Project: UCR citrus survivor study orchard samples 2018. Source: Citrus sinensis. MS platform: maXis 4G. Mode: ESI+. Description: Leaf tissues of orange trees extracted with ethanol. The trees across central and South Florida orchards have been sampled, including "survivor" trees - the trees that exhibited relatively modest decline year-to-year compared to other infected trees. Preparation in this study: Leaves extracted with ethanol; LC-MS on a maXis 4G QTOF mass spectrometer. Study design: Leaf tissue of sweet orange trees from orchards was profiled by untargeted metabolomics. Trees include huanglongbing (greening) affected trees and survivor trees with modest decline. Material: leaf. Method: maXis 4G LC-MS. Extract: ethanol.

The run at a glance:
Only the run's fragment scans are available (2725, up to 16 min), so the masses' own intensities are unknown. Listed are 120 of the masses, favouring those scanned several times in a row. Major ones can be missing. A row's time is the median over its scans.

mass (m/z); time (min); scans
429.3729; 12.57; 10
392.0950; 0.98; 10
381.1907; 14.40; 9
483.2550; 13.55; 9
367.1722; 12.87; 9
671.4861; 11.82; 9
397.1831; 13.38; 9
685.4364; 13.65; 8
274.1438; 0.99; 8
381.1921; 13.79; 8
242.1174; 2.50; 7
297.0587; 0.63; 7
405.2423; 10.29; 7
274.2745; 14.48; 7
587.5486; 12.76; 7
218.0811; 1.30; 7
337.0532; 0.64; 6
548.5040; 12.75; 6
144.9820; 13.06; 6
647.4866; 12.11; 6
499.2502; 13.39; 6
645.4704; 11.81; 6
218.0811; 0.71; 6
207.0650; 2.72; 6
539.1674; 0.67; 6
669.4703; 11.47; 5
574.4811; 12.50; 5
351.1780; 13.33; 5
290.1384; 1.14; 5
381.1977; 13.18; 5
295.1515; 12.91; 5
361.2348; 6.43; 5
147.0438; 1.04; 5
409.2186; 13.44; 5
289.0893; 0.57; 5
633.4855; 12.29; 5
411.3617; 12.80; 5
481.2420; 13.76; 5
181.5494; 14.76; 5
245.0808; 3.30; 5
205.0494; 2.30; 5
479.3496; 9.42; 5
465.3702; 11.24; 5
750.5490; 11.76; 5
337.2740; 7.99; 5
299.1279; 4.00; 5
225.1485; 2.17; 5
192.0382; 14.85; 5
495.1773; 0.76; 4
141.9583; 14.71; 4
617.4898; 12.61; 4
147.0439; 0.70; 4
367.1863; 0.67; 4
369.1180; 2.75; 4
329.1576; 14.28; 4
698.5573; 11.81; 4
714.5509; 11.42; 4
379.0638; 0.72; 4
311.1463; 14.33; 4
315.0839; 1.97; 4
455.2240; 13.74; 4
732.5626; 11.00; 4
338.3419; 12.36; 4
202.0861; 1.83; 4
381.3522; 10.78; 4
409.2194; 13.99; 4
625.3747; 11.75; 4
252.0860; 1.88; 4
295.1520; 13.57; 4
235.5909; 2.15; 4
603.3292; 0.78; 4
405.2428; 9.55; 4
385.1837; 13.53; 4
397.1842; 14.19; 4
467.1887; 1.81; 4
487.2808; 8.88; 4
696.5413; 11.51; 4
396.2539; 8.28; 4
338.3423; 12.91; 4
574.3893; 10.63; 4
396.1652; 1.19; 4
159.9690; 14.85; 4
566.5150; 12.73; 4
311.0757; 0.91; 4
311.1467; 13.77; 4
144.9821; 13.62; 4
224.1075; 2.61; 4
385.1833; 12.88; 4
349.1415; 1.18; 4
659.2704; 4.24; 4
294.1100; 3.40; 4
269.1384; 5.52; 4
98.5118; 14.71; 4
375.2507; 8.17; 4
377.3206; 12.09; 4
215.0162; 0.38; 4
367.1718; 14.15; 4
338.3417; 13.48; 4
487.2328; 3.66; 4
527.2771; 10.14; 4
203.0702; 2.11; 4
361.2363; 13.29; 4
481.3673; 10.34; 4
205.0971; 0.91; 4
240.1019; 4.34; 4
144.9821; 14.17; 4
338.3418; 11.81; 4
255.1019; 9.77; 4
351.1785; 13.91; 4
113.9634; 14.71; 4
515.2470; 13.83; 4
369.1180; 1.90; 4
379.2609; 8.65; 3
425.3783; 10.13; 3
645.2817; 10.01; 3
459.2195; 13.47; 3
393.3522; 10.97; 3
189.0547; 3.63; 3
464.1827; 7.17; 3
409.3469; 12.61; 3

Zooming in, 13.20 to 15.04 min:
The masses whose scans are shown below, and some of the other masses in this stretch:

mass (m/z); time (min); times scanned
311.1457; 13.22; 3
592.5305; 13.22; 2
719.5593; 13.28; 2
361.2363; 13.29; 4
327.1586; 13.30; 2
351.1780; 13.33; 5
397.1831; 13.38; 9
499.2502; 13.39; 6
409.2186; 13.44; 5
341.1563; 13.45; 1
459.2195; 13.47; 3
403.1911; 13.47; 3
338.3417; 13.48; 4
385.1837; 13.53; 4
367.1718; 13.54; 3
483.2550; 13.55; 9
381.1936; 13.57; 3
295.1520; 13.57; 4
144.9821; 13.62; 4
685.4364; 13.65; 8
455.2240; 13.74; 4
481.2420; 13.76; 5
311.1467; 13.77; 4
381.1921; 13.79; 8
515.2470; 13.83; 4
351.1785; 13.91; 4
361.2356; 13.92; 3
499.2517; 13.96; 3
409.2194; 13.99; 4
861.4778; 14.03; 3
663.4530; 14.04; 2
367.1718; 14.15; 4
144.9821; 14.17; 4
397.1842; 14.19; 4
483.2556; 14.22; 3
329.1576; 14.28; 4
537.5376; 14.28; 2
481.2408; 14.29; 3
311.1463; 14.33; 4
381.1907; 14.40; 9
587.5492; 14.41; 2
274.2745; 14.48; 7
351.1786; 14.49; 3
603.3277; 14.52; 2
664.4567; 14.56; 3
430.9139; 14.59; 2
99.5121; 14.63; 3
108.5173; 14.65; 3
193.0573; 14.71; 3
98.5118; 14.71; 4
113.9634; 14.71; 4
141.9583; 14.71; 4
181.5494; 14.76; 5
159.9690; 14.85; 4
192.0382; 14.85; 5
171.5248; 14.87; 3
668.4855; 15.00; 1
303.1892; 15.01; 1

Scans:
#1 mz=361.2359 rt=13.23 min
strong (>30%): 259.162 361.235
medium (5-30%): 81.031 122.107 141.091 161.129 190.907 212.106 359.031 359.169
Ion formula probably C22H33O4+. A better scan would help confirm this. Much of the strong signal is not assigned to this ion.

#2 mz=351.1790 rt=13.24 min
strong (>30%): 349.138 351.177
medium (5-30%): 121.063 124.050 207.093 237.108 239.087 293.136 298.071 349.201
Ion formula probably C17H28NaO6+. A better scan would help confirm this. Much of the strong signal is not assigned to this ion.

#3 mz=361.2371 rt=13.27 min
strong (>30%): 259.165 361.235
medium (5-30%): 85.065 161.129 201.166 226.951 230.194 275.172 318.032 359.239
Ion formula probably C22H33O4+.

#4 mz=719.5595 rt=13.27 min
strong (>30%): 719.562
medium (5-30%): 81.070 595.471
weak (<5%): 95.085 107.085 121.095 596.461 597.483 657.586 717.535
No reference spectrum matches. No formula scored well. Fragments with one fitting formula: 107.085 C8H11+, 95.085 C7H11+, 81.070 C6H9+.

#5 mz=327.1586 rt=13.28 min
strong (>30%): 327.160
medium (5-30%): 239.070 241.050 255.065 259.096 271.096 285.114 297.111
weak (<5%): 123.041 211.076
C20H23O4+; most likely C20H22O4 as [M+H]+. No structure assigned.

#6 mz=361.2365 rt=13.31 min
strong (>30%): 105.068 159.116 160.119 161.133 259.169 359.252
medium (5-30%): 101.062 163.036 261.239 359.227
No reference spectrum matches. No formula scored well. Fragments with one fitting formula: 159.116 C12H15+.

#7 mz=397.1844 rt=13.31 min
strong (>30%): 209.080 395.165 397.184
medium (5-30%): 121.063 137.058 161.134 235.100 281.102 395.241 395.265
Ion formula probably C18H30NaO8+. A better scan would help confirm this.

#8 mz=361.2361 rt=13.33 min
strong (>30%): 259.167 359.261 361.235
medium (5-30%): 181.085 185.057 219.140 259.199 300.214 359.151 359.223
Ion formula probably C22H33O4+. A better scan would help confirm this. Much of the strong signal is not assigned to this ion.

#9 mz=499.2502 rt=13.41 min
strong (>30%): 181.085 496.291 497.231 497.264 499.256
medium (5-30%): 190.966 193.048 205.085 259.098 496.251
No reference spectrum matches. No formula scored well.

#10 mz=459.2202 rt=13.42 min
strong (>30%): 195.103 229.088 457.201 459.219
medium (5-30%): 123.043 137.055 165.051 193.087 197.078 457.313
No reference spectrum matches. No formula scored well.

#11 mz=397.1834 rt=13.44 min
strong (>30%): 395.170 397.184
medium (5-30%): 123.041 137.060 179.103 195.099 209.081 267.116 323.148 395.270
Ion formula probably C18H30NaO8+. A better scan would help confirm this.

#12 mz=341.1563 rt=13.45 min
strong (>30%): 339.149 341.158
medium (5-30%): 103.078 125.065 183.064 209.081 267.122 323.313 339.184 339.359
Ion formula probably C15H26NaO7+. The call may need more than this one scan.

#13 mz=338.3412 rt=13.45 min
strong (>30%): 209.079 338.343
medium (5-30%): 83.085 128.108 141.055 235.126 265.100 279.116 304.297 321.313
Ion formula probably C22H44NO+.

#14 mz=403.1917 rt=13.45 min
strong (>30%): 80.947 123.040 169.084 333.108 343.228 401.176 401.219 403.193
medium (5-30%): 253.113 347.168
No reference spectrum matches. No formula scored well.

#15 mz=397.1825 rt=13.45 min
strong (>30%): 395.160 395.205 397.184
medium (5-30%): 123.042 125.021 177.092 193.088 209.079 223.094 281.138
Ion formula probably C18H30NaO8+. A better scan would help confirm this.

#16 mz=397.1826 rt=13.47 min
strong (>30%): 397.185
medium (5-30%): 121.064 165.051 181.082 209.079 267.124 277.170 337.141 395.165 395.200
Ion formula probably C18H30NaO8+. A better scan would help confirm this.

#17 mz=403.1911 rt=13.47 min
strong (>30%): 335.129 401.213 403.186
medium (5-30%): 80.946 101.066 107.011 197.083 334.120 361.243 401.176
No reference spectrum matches. No formula scored well. Losses from the precursor: C5H8 to 335.129.

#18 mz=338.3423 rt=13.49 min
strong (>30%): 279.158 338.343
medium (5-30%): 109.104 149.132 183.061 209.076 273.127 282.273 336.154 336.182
The ion is C22H44NO+. A better scan would help confirm this. Much of the strong signal is not assigned to this ion.

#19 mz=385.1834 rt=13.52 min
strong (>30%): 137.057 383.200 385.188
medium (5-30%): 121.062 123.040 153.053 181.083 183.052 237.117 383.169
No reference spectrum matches. No formula scored well.

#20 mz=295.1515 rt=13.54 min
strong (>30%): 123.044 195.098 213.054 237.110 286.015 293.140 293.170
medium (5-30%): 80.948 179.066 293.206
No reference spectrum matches. No formula scored well.

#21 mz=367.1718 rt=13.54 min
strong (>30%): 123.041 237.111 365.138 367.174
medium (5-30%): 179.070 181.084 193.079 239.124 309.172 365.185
Ion formula probably C17H28NaO7+. The call may need more than this one scan.

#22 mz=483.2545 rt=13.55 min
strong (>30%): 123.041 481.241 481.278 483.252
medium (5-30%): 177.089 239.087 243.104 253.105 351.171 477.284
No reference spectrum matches. No formula scored well.

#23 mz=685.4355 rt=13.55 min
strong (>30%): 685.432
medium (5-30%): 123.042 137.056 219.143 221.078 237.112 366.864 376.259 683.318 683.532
The ion is C42H63NaO4P+. This ion alone may not settle the call.

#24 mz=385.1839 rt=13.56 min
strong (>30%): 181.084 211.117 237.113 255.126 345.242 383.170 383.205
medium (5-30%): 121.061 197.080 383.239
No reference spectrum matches. No formula scored well.

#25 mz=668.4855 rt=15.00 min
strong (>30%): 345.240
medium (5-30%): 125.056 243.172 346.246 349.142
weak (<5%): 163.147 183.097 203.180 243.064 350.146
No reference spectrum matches. Candidate ion formulas, none certain: C36H66N3O8+, score 0.09.

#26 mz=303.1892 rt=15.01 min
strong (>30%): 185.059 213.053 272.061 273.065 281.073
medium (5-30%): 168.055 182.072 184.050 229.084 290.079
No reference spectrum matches. No formula scored well.

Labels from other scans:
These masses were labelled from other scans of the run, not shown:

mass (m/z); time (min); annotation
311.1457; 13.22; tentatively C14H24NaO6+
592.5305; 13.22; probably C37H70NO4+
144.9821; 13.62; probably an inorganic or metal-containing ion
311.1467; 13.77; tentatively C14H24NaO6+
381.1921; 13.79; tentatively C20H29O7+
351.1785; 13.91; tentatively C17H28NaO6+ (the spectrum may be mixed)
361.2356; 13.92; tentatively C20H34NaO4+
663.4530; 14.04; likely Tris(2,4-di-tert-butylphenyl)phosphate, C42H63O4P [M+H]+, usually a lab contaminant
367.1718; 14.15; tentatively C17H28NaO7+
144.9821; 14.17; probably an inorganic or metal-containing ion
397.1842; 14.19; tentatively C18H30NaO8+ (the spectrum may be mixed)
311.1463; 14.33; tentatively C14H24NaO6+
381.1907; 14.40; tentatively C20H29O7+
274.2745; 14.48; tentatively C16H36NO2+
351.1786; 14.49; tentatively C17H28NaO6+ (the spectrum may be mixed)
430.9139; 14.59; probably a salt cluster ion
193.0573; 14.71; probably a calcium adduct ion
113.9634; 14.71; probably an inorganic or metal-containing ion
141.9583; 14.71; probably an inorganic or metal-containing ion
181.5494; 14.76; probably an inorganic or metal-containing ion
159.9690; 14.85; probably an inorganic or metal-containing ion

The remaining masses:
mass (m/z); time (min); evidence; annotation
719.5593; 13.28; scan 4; unassigned
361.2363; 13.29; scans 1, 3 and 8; tentatively C22H33O4+ (the spectrum may be mixed)
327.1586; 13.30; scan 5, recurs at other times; probably C20H22O4 [M+H]+ (perhaps background, or a peak's tail)
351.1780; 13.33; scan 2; tentatively C17H28NaO6+ (the spectrum may be mixed)
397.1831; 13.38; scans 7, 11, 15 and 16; tentatively C18H30NaO8+
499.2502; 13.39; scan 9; unassigned
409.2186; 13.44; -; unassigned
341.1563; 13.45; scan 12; tentatively C15H26NaO7+
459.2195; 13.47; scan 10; unassigned
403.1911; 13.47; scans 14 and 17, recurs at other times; unassigned (perhaps background, or a peak's tail)
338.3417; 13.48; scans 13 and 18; tentatively C22H44NO+
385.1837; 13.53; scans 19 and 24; unassigned
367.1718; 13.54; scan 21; tentatively C17H28NaO7+
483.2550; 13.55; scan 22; unassigned
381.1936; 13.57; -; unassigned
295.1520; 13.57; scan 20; unassigned
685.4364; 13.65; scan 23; probably C42H63NaO4P+
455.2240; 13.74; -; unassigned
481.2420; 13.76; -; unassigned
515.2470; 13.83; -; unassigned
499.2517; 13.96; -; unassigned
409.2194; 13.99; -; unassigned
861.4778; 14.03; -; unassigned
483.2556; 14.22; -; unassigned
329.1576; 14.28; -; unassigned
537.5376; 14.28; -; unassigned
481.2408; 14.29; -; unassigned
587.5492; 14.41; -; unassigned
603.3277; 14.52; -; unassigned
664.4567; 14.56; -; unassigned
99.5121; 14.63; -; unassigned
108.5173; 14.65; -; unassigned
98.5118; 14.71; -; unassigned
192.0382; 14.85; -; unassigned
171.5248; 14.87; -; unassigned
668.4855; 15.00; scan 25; unassigned
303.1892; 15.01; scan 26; unassigned